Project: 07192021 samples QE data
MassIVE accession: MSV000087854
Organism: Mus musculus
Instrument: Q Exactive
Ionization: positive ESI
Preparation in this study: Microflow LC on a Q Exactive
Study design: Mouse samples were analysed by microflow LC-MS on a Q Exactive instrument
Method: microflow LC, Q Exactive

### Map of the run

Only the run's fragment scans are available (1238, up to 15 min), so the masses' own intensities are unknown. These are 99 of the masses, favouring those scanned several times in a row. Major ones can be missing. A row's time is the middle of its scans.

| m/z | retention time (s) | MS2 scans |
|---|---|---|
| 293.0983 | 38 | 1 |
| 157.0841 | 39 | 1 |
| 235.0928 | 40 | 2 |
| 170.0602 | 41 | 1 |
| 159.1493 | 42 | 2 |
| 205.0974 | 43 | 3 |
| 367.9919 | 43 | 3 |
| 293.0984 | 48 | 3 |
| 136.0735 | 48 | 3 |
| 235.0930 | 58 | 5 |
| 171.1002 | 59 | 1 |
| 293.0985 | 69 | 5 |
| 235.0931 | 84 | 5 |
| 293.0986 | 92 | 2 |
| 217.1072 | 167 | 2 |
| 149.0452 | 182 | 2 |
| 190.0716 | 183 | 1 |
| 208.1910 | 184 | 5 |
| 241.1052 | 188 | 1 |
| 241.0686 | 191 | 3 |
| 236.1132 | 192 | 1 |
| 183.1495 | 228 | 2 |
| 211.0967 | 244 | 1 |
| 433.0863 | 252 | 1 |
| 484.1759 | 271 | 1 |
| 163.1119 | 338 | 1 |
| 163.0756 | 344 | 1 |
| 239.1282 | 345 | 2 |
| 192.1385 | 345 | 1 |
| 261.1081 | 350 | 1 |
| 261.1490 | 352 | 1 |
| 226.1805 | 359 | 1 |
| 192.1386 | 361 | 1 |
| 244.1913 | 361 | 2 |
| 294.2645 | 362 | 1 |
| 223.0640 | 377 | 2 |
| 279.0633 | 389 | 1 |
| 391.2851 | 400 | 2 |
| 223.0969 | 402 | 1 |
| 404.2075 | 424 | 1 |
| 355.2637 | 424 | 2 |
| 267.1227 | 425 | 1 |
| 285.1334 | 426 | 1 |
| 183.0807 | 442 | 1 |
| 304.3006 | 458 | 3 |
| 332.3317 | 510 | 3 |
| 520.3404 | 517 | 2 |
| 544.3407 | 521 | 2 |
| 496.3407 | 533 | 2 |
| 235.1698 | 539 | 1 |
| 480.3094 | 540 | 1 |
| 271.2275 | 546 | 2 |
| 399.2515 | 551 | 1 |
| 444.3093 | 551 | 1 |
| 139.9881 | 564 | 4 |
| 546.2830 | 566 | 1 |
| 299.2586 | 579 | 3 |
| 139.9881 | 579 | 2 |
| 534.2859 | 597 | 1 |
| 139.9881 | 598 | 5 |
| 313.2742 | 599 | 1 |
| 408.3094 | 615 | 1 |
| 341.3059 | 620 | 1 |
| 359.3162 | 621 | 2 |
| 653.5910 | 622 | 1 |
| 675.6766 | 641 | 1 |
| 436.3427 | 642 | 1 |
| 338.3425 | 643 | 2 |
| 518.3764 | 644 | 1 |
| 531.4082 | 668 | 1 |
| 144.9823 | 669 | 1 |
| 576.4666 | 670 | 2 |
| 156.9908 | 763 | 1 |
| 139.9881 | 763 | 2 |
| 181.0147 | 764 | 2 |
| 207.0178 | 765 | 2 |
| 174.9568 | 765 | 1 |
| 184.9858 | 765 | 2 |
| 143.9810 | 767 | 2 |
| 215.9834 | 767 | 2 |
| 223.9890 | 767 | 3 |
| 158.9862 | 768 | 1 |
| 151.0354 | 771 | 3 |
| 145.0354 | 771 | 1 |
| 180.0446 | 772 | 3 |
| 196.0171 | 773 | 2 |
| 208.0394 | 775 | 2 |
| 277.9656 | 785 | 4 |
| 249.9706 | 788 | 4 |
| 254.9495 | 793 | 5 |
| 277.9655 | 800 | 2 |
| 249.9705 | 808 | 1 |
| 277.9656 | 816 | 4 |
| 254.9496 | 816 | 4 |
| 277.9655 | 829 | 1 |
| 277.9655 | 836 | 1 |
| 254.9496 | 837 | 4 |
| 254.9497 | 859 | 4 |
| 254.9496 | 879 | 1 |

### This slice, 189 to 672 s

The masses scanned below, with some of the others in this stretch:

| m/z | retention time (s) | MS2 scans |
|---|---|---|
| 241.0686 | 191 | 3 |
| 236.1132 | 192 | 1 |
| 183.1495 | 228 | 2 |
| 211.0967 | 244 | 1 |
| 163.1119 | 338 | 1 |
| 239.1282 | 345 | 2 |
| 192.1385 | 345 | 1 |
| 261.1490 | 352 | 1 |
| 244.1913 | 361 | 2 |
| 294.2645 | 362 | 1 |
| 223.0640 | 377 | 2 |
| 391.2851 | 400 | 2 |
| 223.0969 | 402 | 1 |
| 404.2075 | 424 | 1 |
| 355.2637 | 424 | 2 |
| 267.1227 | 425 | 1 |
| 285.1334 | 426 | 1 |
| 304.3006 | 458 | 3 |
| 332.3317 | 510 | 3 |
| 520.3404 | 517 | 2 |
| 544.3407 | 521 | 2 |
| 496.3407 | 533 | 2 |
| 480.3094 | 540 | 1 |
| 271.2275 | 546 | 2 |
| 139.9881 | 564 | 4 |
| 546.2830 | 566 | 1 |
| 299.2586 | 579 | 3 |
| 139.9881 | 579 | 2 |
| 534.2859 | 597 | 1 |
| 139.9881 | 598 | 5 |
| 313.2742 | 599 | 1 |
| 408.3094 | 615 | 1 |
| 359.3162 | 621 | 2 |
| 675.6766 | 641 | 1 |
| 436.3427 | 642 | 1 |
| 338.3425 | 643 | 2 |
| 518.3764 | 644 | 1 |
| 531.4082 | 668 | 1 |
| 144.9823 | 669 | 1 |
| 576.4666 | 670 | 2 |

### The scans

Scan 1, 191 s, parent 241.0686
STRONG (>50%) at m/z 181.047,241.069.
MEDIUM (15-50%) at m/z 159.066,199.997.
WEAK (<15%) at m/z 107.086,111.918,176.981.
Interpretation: Best structure, with high confidence: triacetin, CC(=O)OCC(COC(C)=O)OC(C)=O (C9H14O6, [M+Na]+).
Chance of each structure for C9H14O6 [M+Na]+:
triacetin, CC(=O)OCC(COC(C)=O)OC(C)=O (0.91)
something else (0.09)
Annotated peaks:
241.069 C9H14NaO6+ precursor
181.047 C7H10NaO4+ loss of C2H4O2
159.066 C7H11O4+ loss of C2H3NaO2

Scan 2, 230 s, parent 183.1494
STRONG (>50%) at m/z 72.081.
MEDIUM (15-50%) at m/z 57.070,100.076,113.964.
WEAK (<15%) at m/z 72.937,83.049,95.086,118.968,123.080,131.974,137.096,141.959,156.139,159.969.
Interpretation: Ion formula C10H19N2O+; adduct and structure open.
Annotated peaks:
156.139 C9H18NO+ loss of HCN
123.080 C8H11O+ loss of C2H8N2
100.076 C5H10NO+ loss of C5H9N
83.049 C5H7O+
72.081 C4H10N+
57.070 C4H9+

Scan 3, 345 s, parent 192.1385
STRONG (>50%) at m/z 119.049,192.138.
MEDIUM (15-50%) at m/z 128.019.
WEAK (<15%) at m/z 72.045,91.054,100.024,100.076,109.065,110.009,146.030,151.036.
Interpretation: Ion formula C12H18NO+; adduct and structure open. Class: Benzene and substituted derivatives.
Annotated peaks:
192.138 C12H18NO+ precursor
119.049 C8H7O+ loss of C4H11N
100.076 C5H10NO+ loss of C7H8

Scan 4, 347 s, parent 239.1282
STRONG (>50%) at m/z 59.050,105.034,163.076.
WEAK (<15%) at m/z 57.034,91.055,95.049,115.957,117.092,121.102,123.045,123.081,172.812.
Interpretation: Ion C13H19O4+, likely [M+H]+ of C13H18O4; structure open.
Chance of each structure for C13H18O4 [M+H]+:
2-[2-(2-methoxyethoxy)ethoxy]-1-phenylethanone, COCCOCCOCC(=O)c1ccccc1 (0.14)
1-(2-hydroxypropoxy)propan-2-yl benzoate, CC(O)COCC(C)OC(=O)c1ccccc1 (0.09)
something else (0.77)
Annotated peaks:
163.076 C10H11O2+ loss of C3H8O2
105.034 C7H5O+
59.050 C3H7O+

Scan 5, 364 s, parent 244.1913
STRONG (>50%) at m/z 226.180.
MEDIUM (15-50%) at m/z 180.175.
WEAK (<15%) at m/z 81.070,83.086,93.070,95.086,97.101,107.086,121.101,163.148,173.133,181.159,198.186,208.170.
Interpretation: Ion C13H26NO3+, likely [M+H]+ of C13H25NO3; structure open. Class: Fatty Acyls.
Chance of each structure for C13H25NO3 [M+H]+:
13-amino-13-oxotridecanoic acid, NC(=O)CCCCCCCCCCCC(=O)O (in silico) (0.21)
something else (0.79)
Annotated peaks:
226.180 C13H24NO2+ loss of H2O
208.170 C13H22NO+ loss of 2 H2O
198.186 C12H24NO+ loss of CH2O2
181.159 C12H21O+ loss of CH5NO2
180.175 C12H22N+ loss of CH2O2 + H2O
173.133 C13H17+
163.148 C12H19+
121.101 C9H13+
107.086 C8H11+
95.086 C7H11+
83.086 C6H11+
81.070 C6H9+

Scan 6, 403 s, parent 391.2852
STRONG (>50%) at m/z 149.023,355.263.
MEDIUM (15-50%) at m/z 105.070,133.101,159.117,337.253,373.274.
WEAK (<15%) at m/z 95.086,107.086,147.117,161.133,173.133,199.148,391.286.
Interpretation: Ion formula C24H39O4+; adduct and structure open. Class: Steroids and steroid derivatives.
Annotated peaks:
391.286 C24H39O4+ precursor
373.274 C24H37O3+ loss of H2O
355.263 C24H35O2+ loss of 2 H2O
337.253 C24H33O+ loss of 3 H2O
199.148 C15H19+
173.133 C13H17+
161.133 C12H17+
159.117 C12H15+
149.023 C8H5O3+
147.117 C11H15+
133.101 C10H13+
107.086 C8H11+
105.070 C8H9+
95.086 C7H11+

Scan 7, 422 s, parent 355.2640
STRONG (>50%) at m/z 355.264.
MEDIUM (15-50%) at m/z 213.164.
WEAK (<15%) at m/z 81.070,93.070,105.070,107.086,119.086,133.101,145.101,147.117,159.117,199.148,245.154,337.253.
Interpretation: Ion formula C24H35O2+; adduct and structure open. Class: Steroids and steroid derivatives. May be an in-source fragment.
Annotated peaks:
355.264 C24H35O2+ precursor
337.253 C24H33O+ loss of H2O
245.154 C16H21O2+
213.164 C16H21+
199.148 C15H19+
159.117 C12H15+
147.117 C11H15+
145.101 C11H13+
133.101 C10H13+
119.086 C9H11+
107.086 C8H11+
105.070 C8H9+
93.070 C7H9+
81.070 C6H9+

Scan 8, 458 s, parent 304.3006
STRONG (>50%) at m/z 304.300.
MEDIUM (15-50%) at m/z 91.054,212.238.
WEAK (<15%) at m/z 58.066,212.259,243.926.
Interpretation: Benzododecinium, CCCCCCCCCCCC[N+](C)(C)Cc1ccccc1 or a close isomer (C21H38N, [M]+). Class: Benzene and substituted derivatives.
Annotated peaks:
304.300 C21H38N+ precursor
212.238 C14H30N+ loss of C7H8
91.054 C7H7+
58.066 C3H8N+

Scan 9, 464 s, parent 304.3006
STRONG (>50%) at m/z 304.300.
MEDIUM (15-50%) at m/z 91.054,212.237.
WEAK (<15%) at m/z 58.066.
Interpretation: Benzododecinium, CCCCCCCCCCCC[N+](C)(C)Cc1ccccc1 or a close isomer (C21H38N, [M]+). Class: Benzene and substituted derivatives.
Annotated peaks:
304.300 C21H38N+ precursor
212.237 C14H30N+ loss of C7H8
91.054 C7H7+
58.066 C3H8N+

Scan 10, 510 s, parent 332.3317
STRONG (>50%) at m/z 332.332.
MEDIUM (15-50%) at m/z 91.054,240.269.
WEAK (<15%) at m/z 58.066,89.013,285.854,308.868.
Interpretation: Ion formula C23H42N+; adduct and structure open. Class: Benzene and substituted derivatives.
Annotated peaks:
332.332 C23H42N+ precursor
240.269 C16H34N+ loss of C7H8
91.054 C7H7+
58.066 C3H8N+

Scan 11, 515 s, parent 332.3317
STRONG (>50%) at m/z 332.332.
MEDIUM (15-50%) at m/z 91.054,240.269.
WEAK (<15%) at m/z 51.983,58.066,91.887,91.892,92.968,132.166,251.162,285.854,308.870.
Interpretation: Benzyl-dimethyl-tetradecylammonium, CCCCCCCCCCCCCC[N+](C)(C)Cc1ccccc1 or a close isomer (C23H42N, [M]+). Class: Benzene and substituted derivatives.
Annotated peaks:
332.332 C23H42N+ precursor
240.269 C16H34N+ loss of C7H8
91.054 C7H7+
58.066 C3H8N+

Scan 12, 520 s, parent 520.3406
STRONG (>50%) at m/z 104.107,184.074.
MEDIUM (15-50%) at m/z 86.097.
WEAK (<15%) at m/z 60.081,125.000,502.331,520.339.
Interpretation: Lipid: LPC 18:2 (C26H50NO7P, [M+H]+).
Annotated peaks:
520.339 C26H51NO7P+ precursor
184.074 C5H15NO4P+
125.000 C2H6O4P+
104.107 C5H14NO+
86.097 C5H12N+
60.081 C3H10N+

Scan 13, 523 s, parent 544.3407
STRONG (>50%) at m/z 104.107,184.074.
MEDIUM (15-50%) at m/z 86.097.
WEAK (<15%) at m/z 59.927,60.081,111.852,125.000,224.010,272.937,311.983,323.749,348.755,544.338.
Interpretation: lysophosphatidylcholine; LPC 20:4; C28H50NO7P; [M+H]+.
Annotated peaks:
544.338 C28H51NO7P+ precursor
184.074 C5H15NO4P+
125.000 C2H6O4P+
104.107 C5H14NO+
86.097 C5H12N+
60.081 C3H10N+

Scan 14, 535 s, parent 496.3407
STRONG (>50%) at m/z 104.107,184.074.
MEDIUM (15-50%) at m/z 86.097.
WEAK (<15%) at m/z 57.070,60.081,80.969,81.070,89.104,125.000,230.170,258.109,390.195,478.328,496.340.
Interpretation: [M+H]+ of LPC 16:0, C24H50NO7P (rule-based lipid annotation).
Annotated peaks:
496.340 C24H51NO7P+ precursor
184.074 C5H15NO4P+
125.000 C2H6O4P+
104.107 C5H14NO+
86.097 C5H12N+
60.081 C3H10N+

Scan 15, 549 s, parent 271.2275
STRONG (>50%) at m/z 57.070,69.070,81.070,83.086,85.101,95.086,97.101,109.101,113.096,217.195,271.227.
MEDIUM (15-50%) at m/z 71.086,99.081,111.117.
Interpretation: Level 3: related to FA 18:2;O, with -C2H2 (-26.0157 Da). That gives C16H30O3 ([M+H]+). Probably C2H2 fewer; the site is not known. Treat the relationship as a lead only.
Annotated peaks:
271.227 C16H31O3+ precursor
217.195 C16H25+ loss of 3 H2O
113.096 C7H13O+
111.117 C8H15+
109.101 C8H13+
99.081 C6H11O+
97.101 C7H13+
95.086 C7H11+
85.101 C6H13+
83.086 C6H11+
81.070 C6H9+
71.086 C5H11+
69.070 C5H9+
57.070 C4H9+

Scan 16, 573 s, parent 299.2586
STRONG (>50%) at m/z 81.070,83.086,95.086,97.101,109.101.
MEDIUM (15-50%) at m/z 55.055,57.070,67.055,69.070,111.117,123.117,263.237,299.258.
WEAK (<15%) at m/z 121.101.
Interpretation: Ion formula C18H35O3+; adduct and structure open. Class: Fatty Acyls.
Annotated peaks:
299.258 C18H35O3+ precursor
263.237 C18H31O+ loss of 2 H2O
123.117 C9H15+
121.101 C9H13+
111.117 C8H15+
109.101 C8H13+
97.101 C7H13+
95.086 C7H11+
83.086 C6H11+
81.070 C6H9+
69.070 C5H9+
67.055 C5H7+
57.070 C4H9+
55.055 C4H7+

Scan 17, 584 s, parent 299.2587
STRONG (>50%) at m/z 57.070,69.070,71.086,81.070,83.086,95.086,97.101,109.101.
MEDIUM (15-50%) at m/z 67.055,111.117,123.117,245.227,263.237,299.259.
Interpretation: Ion C18H35O3+, likely [M+H]+ of C18H34O3; structure open.
Chance of each structure for C18H34O3 [M+H]+:
FA 18:1+1O, CCCCCCCCC1OC1CCCCCCCC(=O)O (0.30)
10-Oxooctadecanoic acid, CCCCCCCCC(=O)CCCCCCCCC(=O)O (0.05)
12-Oxooctadecanoic acid, CCCCCCC(=O)CCCCCCCCCCC(=O)O (0.04)
something else (0.61)
Annotated peaks:
299.259 C18H35O3+ precursor
263.237 C18H31O+ loss of 2 H2O
245.227 C18H29+ loss of 3 H2O
123.117 C9H15+
111.117 C8H15+
109.101 C8H13+
97.101 C7H13+
95.086 C7H11+
83.086 C6H11+
81.070 C6H9+
71.086 C5H11+
69.070 C5H9+
67.055 C5H7+
57.070 C4H9+

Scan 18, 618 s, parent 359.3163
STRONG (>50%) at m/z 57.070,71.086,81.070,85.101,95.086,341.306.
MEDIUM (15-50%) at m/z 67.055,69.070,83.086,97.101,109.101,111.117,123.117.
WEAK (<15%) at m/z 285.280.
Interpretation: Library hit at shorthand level: MG 18:0 | C21H42O4 | [M+H]+. Branching and the place of the chain on the backbone are not determined. Compound class: monoacylglycerol.
Annotated peaks:
341.306 C21H41O3+ loss of H2O
285.280 C18H37O2+ loss of C3H6O2
123.117 C9H15+
111.117 C8H15+
109.101 C8H13+
97.101 C7H13+
95.086 C7H11+
85.101 C6H13+
83.086 C6H11+
81.070 C6H9+
71.086 C5H11+
69.070 C5H9+
67.055 C5H7+
57.070 C4H9+

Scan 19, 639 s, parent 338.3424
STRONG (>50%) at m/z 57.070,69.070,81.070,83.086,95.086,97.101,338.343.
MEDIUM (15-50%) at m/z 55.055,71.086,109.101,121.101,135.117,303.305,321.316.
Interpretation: Ion formula C22H44NO+; adduct and structure open. Class: Fatty Acyls. May be an in-source fragment.
Annotated peaks:
338.343 C22H44NO+ precursor
321.316 C22H41O+ loss of NH3
303.305 C22H39+ loss of H2O + NH3
135.117 C10H15+
121.101 C9H13+
109.101 C8H13+
97.101 C7H13+
95.086 C7H11+
83.086 C6H11+
81.070 C6H9+
71.086 C5H11+
69.070 C5H9+
57.070 C4H9+
55.055 C4H7+

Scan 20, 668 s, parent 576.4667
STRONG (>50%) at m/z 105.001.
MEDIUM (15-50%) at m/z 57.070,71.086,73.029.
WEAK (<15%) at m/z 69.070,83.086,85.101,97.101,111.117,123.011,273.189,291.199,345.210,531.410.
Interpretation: Ion C32H66NO5S+, likely [M+NH4]+ of C32H62O5S; structure open. Class: Carboxylic acids and derivatives.
Chance of each structure for C32H62O5S [M+NH4]+:
CCCCCCCCCCCCCCOC(=O)CCS(=O)CCC(=O)OCCCCCCCCCCCC (in silico) (0.20)
something else (0.80)
Annotated peaks:
291.199 C15H31O3S+
273.189 C15H29O2S+
123.011 C3H7O3S+
111.117 C8H15+
105.001 C3H5O2S+
97.101 C7H13+
85.101 C6H13+
83.086 C6H11+
73.029 C3H5O2+
71.086 C5H11+
69.070 C5H9+
57.070 C4H9+

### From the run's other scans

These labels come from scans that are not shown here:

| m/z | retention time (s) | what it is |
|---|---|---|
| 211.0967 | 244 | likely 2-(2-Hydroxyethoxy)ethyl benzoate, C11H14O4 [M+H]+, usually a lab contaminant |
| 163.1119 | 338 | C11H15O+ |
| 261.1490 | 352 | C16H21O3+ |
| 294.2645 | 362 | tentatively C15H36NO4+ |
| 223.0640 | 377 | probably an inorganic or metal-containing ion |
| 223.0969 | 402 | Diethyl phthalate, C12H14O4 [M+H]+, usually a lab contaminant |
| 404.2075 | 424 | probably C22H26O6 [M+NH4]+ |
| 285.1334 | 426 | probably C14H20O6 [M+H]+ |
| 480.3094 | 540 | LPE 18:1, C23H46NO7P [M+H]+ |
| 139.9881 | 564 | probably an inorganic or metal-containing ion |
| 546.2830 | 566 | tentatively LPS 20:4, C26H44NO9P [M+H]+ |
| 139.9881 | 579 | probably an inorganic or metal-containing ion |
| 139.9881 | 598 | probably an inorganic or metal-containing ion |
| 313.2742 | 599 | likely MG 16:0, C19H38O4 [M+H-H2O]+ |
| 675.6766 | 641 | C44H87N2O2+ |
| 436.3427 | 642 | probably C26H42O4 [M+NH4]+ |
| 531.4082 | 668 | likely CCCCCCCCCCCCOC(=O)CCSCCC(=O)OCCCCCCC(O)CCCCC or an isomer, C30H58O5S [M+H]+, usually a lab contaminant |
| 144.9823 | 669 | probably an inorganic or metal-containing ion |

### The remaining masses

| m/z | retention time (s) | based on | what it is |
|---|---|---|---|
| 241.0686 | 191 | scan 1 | triacetin, C9H14O6 [M+Na]+ |
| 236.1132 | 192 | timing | probably [M+NH4]+ of the molecule that gives 241.0686 (triacetin) |
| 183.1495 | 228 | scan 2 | C10H19N2O+ |
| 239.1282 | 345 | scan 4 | probably C13H18O4 [M+H]+ |
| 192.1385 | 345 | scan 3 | C12H18NO+ |
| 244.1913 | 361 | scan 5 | probably C13H25NO3 [M+H]+ |
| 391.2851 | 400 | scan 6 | C24H39O4+ |
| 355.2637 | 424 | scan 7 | C24H35O2+ |
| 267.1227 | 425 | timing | probably [M+H-H2O]+ of the molecule that gives 285.1334 (C14H20O6) |
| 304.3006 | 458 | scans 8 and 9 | Benzododecinium or an isomer, C21H38N [M]+, usually a lab contaminant |
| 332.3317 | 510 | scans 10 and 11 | Benzyl-dimethyl-tetradecylammonium or an isomer, C23H42N [M]+, usually a lab contaminant |
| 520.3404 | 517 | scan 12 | LPC 18:2, C26H50NO7P [M+H]+ |
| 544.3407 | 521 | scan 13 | LPC 20:4, C28H50NO7P [M+H]+ |
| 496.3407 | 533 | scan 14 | LPC 16:0, C24H50NO7P [M+H]+ |
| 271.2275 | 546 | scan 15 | probably C16H30O3 [M+H]+ |
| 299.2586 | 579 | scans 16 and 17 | probably C18H34O3 [M+H]+ |
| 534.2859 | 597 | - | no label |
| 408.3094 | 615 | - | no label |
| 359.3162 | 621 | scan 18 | putatively MG 18:0, C21H42O4 [M+H]+ |
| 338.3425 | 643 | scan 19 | C22H44NO+ |
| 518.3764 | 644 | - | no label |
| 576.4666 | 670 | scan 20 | probably C32H62O5S [M+NH4]+ |

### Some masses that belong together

- At 191 s, 2 masses probably come from one molecule, triacetin (C9H14O6): 241.0686 [M+Na]+ and 236.1132 [M+NH4]+.
- At 426 s, 2 masses probably come from one molecule, C14H20O6: 285.1334 [M+H]+ and 267.1227 [M+H-H2O]+.